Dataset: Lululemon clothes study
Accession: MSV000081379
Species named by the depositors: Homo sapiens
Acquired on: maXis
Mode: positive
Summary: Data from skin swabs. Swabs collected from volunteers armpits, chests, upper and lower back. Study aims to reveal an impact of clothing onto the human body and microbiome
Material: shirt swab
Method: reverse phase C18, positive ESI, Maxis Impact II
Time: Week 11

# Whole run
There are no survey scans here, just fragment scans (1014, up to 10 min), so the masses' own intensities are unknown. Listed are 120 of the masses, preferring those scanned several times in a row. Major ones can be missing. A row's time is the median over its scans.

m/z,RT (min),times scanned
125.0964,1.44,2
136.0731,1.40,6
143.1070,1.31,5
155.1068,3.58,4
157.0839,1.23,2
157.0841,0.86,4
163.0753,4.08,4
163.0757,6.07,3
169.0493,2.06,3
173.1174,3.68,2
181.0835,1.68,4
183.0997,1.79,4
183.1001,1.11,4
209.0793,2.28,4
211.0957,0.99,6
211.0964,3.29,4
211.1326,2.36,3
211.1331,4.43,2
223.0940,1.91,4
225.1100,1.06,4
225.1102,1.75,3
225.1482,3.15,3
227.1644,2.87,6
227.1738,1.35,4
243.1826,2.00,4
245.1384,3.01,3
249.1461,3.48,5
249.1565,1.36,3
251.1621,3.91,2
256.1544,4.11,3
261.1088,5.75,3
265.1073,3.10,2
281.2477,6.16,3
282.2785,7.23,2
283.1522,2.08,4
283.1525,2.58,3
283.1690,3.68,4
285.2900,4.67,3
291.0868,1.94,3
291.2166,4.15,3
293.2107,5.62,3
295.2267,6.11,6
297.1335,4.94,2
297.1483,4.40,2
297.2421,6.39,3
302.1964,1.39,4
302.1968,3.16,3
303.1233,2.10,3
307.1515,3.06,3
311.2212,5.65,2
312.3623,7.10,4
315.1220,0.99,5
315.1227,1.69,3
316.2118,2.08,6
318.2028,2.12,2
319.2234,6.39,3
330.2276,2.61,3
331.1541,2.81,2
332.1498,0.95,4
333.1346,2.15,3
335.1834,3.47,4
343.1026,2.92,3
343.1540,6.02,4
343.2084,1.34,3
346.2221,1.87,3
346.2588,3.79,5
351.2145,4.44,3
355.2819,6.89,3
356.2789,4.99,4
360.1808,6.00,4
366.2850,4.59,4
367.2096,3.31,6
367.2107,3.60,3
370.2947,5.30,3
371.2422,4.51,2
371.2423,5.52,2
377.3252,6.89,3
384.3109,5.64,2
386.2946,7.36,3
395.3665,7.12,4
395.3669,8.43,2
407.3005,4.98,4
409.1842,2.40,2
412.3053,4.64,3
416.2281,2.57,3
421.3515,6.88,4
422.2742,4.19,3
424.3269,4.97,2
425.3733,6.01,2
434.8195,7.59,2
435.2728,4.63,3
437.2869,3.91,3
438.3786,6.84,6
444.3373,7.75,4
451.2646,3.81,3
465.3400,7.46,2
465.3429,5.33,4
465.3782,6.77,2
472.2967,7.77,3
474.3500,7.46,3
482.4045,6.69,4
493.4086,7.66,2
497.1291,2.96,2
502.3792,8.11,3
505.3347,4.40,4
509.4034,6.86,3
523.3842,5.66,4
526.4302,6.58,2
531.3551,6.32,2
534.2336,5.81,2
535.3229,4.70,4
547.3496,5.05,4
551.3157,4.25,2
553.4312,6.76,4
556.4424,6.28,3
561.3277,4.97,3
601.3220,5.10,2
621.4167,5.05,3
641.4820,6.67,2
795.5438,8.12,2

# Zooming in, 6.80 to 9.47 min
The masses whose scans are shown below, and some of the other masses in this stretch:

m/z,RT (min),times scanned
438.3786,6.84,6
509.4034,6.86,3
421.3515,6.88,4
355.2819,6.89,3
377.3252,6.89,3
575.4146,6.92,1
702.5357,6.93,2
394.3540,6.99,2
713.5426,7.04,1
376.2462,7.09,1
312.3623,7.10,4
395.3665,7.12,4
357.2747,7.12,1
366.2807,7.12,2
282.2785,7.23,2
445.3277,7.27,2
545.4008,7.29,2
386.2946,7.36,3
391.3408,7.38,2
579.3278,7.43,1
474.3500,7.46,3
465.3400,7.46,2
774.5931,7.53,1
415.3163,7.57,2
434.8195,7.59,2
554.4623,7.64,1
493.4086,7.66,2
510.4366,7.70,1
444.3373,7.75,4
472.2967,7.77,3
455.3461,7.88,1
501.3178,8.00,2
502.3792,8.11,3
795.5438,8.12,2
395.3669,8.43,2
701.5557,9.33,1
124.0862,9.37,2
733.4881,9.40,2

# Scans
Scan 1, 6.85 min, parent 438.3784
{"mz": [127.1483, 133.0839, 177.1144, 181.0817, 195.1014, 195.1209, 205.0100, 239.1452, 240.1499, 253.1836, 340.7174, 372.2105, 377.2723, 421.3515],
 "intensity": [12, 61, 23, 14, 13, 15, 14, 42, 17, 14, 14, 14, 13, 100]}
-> Ion formula C23H52NO6+; adduct and structure open. Another ion of the same compound would help confirm this.

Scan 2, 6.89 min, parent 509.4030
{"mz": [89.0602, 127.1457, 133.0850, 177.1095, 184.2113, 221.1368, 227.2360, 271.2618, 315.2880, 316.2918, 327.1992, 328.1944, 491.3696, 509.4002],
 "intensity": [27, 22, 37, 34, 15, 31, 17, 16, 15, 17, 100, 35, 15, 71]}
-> C27H57O8+; most likely C27H56O8 as [M+H]+. No structure assigned. This scan alone may not settle the call.
Ranked candidates for C27H56O8 [M+H]+:
0.22 CCCCCCCCCCCCCOCCOCCOCCOCCOCCOCCOCCO
0.09 CC(C)CCCCCCCCCCOCCOCCOCCOCCOCCOCCOCCO
0.69 something else
Peak formulas, by exact mass:
m/z 227.2360 C15H31O+
m/z 271.2618 C17H35O2+
m/z 315.2880 C19H39O3+
m/z 327.1992 C14H31O8+
m/z 509.4002 precursor

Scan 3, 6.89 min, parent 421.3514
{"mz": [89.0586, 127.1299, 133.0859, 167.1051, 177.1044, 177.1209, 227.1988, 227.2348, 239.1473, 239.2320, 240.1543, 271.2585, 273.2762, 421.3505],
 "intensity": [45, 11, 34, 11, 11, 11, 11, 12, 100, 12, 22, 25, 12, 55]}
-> C23H49O6+; most likely C23H48O6 as [M+H]+. No structure assigned.
Peak formulas, by exact mass:
m/z 167.1051 C10H15O2+
m/z 227.1988 C14H27O2+
m/z 227.2348 C15H31O+
m/z 239.1473 C10H23O6+
m/z 273.2762 C17H37O2+
m/z 421.3505 precursor

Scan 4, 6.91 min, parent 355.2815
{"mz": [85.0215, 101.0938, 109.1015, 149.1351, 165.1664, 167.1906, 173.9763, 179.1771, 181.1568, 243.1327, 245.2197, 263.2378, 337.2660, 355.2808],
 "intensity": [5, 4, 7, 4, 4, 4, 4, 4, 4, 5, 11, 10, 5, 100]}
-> Ion formula C21H39O4+; adduct and structure open. This scan alone may not settle the call.

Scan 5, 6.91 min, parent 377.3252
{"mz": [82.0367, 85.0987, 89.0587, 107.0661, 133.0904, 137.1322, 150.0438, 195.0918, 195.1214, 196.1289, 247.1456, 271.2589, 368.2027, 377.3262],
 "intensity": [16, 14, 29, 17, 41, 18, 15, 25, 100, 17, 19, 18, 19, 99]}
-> Tentative composition C21H45O5+. This scan alone may not settle the call. Some main peaks are unassigned, so the spectrum may be mixed.

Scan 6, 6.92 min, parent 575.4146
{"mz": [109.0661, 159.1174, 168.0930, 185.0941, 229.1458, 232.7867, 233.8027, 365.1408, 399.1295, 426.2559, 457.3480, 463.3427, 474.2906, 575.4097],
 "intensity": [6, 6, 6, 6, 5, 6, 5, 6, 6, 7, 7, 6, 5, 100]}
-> Tentative composition C29H60NaO9+. Another ion of the same compound would help confirm this.

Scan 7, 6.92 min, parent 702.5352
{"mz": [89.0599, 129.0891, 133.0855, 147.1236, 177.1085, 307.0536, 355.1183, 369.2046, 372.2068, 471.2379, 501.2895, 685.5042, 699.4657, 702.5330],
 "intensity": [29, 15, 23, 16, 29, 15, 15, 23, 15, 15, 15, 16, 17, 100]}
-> Tentative composition C35H76NO12+. This scan alone may not settle the call.

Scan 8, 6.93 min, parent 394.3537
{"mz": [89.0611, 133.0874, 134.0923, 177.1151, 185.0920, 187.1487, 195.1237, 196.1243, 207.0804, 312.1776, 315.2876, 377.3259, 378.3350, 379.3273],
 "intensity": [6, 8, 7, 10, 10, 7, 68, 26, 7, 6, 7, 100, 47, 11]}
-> C21H48NO5+; most likely C21H44O5 as [M+NH4]+. No structure assigned.
Ranked candidates for C21H44O5 [M+NH4]+:
0.10 2-[2-[2-(2-tridecoxyethoxy)ethoxy]ethoxy]ethanol, CCCCCCCCCCCCCOCCOCCOCCOCCO
0.90 something else
Peak formulas, by exact mass:
m/z 187.1487 C14H19+
m/z 195.1237 C8H19O5+
m/z 315.2876 C19H39O3+
m/z 377.3259 C21H45O5+ (loss of NH3)

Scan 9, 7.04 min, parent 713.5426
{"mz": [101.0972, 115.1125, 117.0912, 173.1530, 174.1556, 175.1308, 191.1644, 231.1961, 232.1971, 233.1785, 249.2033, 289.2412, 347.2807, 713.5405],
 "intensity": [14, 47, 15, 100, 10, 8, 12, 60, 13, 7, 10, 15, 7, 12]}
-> C37H77O12+; most likely C37H76O12 as [M+H]+. No structure assigned.
Ranked candidates for C37H76O12 [M+H]+:
0.22 CCCCOCC(C)OCC(C)OCC(C)OCC(C)OCC(C)OCC(C)OCC(C)OCC(C)OCC(C)OCC(C)OCC(C)O
0.15 CCCCOC(C)COC(C)COC(C)COC(C)COC(C)COC(C)COC(C)COC(C)COC(C)COC(C)COC(C)CO
0.03 CCCCOCCCOCCCOCCCOCCCOCCCOCCCOCCCOCCCOCCCOCCCOCCCO
0.60 something else
Peak formulas, by exact mass:
m/z 101.0972 C6H13O+
m/z 115.1125 C7H15O+
m/z 117.0912 C6H13O2+
m/z 173.1530 C10H21O2+
m/z 191.1644 C10H23O3+
m/z 231.1961 C13H27O3+
m/z 249.2033 C13H29O4+
m/z 347.2807 C19H39O5+
m/z 713.5405 precursor

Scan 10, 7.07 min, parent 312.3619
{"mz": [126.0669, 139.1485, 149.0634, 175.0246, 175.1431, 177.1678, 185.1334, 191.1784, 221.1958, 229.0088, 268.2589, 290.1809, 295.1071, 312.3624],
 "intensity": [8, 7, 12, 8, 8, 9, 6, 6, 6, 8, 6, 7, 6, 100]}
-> Tentative composition C21H46N+. This scan alone may not settle the call.

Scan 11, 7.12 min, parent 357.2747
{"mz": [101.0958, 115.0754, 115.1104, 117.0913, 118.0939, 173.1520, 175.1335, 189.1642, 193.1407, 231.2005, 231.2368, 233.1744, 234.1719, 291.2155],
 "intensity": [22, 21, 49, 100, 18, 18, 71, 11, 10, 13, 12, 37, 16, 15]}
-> Tentative formulas, best first: C19H37N2O4+, score 0.42. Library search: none.

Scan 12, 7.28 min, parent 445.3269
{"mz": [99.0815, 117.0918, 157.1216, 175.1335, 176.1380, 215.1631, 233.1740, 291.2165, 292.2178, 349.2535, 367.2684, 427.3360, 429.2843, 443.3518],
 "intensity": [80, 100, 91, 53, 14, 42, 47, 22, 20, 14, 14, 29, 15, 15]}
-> No formula scored well. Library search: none.

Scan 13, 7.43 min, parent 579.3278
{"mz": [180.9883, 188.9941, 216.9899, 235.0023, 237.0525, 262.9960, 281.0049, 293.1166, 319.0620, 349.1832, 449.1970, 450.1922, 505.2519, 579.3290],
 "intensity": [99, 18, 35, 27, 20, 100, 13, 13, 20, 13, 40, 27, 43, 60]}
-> Tentative composition C28H52O10P+.
Peak formulas, by exact mass:
m/z 180.9883 C4H6O6P+
m/z 188.9941 C6H6O5P+
m/z 216.9899 C7H6O6P+
m/z 449.1970 C20H34O9P+
m/z 505.2519 C24H42O9P+ (loss of C4H10O)
m/z 579.3290 precursor

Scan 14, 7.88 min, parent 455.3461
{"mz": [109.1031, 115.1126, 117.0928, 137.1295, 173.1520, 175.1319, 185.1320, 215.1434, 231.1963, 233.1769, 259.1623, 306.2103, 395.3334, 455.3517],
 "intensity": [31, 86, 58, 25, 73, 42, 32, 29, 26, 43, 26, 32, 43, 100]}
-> Tentative composition C30H47O3+. This scan alone may not settle the call.
Ranked candidates for C30H46O3 [M+H]+:
0.09 Seocalcitol, C=C1C(=CC=C2CCCC3(C)C2CCC3C(C)C=CC=CC(O)(CC)CC)CC(O)CC1O
0.04 Ganoderic Acid Y, CC(=CCCC(C)C1CCC2(C)C3=CCC4C(C)(CCC(O)C4(C)C)C3=CCC12C)C(=O)O
0.87 something else
Peak formulas, by exact mass:
m/z 109.1031 C8H13+
m/z 115.1126 C7H15O+
m/z 117.0928 C6H13O2+
m/z 173.1520 C10H21O2+
m/z 175.1319 C9H19O3+
m/z 185.1320 C14H17+
m/z 215.1434 C15H19O+
m/z 231.1963 C13H27O3+
m/z 395.3334 C28H43O+ (loss of C2H4O2)
m/z 455.3517 precursor

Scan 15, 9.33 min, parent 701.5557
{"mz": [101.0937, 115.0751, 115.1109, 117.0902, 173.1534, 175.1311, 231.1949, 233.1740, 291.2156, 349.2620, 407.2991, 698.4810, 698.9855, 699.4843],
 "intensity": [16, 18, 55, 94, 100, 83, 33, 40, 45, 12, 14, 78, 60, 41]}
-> Tentative formulas, best first: C40H77O9+, score 0.29. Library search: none.

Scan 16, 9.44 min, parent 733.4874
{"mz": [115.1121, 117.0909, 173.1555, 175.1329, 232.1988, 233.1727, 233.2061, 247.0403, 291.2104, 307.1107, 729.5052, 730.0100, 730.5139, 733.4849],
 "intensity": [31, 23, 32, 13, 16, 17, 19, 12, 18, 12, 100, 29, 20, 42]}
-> No formula scored well. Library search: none.

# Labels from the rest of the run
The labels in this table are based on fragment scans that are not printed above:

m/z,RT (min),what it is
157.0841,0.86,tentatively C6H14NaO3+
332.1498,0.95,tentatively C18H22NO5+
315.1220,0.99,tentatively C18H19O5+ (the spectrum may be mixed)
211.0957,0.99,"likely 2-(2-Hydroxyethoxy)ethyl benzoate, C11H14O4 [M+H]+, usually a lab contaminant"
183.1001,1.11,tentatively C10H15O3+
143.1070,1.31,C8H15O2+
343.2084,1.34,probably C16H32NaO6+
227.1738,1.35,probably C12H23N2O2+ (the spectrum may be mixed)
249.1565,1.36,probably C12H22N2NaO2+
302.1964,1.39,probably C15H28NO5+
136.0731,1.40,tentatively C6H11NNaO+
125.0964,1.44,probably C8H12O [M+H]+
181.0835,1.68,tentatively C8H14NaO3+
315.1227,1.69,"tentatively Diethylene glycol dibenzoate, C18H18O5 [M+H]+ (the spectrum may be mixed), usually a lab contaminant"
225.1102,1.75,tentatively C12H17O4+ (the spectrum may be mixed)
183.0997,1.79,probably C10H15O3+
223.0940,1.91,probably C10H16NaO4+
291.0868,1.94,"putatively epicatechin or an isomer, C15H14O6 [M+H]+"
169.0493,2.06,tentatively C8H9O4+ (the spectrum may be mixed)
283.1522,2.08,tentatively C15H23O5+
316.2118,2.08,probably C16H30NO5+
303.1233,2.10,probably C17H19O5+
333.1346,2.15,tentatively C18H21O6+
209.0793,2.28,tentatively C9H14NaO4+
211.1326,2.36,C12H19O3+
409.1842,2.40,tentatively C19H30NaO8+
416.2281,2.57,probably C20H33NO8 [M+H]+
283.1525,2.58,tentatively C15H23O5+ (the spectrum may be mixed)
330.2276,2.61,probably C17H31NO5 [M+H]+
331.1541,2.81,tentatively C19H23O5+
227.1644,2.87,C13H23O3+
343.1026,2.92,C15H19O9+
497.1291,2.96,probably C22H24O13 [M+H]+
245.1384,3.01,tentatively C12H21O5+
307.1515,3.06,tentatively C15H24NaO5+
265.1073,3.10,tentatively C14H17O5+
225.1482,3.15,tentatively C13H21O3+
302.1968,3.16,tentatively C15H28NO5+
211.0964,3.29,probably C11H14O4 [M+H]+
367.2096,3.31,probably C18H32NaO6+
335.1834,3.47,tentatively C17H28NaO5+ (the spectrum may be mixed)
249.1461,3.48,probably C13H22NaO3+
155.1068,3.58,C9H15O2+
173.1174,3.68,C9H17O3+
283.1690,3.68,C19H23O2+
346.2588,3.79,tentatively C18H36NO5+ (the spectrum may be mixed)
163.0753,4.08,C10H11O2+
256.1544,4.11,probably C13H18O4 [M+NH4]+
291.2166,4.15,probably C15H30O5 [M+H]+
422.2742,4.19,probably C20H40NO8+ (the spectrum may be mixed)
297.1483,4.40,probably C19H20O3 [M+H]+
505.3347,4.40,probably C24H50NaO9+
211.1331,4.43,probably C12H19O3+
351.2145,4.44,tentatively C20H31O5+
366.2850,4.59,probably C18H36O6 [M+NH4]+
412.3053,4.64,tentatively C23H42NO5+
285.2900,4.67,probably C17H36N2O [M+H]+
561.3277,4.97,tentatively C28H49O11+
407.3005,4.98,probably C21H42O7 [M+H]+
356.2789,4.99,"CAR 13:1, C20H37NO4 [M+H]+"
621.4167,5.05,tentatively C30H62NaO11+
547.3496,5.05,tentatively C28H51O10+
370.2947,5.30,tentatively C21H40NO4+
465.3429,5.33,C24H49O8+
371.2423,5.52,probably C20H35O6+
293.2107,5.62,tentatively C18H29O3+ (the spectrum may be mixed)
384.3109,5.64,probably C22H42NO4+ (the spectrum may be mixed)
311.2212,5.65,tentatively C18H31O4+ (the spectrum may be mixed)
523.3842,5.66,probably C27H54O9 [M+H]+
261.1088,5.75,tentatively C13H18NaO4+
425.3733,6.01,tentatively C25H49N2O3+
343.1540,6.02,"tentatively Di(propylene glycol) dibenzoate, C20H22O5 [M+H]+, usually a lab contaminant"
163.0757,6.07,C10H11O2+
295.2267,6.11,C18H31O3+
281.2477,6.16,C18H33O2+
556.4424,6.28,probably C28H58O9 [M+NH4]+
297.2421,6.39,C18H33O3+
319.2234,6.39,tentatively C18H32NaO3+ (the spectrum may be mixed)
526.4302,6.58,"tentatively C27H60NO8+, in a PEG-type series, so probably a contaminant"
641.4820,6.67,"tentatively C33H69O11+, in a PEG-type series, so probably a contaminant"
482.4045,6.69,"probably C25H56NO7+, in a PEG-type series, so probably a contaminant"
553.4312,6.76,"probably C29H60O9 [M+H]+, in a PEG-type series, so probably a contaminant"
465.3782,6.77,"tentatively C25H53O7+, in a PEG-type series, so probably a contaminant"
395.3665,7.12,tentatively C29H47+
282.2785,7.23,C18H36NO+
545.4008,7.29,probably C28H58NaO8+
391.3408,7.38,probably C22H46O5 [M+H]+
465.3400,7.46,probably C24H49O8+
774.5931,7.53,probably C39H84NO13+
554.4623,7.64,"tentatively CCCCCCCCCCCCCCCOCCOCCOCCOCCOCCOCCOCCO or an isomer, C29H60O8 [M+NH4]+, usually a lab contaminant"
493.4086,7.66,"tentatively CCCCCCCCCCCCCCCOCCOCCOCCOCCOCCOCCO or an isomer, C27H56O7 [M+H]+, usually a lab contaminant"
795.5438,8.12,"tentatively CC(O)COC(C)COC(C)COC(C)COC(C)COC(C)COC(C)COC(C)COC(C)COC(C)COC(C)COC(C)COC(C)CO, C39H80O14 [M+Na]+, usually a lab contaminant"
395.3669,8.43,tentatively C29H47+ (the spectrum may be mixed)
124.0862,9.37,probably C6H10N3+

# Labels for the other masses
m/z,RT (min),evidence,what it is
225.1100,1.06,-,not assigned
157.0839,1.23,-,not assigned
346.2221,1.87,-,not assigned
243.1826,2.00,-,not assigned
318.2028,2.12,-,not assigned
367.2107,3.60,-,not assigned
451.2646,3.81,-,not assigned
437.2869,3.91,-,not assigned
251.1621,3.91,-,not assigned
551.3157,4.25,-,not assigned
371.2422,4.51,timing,probably [M+Na]+ of the molecule that gives 366.2850 (C18H36O6)
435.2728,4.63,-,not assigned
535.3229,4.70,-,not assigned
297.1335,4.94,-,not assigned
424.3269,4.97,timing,probably [M+NH4]+ of the molecule that gives 407.3005 (C21H42O7)
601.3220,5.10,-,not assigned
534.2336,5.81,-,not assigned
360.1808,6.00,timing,"probably [M+NH4]+ of the molecule that gives 343.1540 (tentatively Di(propylene glycol) dibenzoate), usually a lab contaminant"
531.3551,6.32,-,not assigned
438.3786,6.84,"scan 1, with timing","probably [M+NH4]+ of the molecule that gives 421.3515 (C23H48O6), in a PEG-type series, so probably a contaminant"
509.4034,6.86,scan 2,"probably C27H56O8 [M+H]+, in a PEG-type series, so probably a contaminant"
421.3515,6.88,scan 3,"probably C23H48O6 [M+H]+, in a PEG-type series, so probably a contaminant"
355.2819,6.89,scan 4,probably C21H39O4+
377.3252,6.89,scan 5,"tentatively C21H45O5+ (the spectrum may be mixed), in a PEG-type series, so probably a contaminant"
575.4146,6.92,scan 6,tentatively C29H60NaO9+
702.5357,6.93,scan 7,"tentatively C35H76NO12+, in a PEG-type series, so probably a contaminant"
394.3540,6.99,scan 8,"probably C21H44O5 [M+NH4]+, in a PEG-type series, so probably a contaminant"
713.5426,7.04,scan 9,probably C37H76O12 [M+H]+
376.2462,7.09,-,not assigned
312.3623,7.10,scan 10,tentatively C21H46N+
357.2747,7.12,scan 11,not assigned
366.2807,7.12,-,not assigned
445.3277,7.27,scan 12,not assigned
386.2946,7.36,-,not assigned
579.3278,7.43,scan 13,tentatively C28H52O10P+
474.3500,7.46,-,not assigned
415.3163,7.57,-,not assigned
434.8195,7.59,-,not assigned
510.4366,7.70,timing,"probably [M+NH4]+ of the molecule that gives 493.4086 (tentatively CCCCCCCCCCCCCCCOCCOCCOCCOCCOCCOCCO or an isomer), usually a lab contaminant"
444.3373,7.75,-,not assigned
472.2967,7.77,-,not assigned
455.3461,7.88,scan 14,tentatively C30H47O3+
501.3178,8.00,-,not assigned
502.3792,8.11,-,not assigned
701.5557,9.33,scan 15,not assigned
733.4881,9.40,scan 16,not assigned

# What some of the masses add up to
- At 4.59 min, 2 masses probably come from one molecule, C18H36O6: 366.2850 [M+NH4]+ and 371.2422 [M+Na]+.
- At 4.98 min, 2 masses probably come from one molecule, C21H42O7: 407.3005 [M+H]+ and 424.3269 [M+NH4]+.
- At 6.02 min, 2 masses probably come from one molecule, tentatively Di(propylene glycol) dibenzoate (C20H22O5), usually a lab contaminant: 343.1540 [M+H]+ and 360.1808 [M+NH4]+.
- At 6.88 min, 2 masses probably come from one molecule, C23H48O6, in a PEG-type series, so probably a contaminant: 421.3515 [M+H]+ and 438.3786 [M+NH4]+.
- At 7.66 min, 2 masses probably come from one molecule, tentatively CCCCCCCCCCCCCCCOCCOCCOCCOCCOCCOCCO or an isomer (C27H56O7), usually a lab contaminant: 493.4086 [M+H]+ and 510.4366 [M+NH4]+.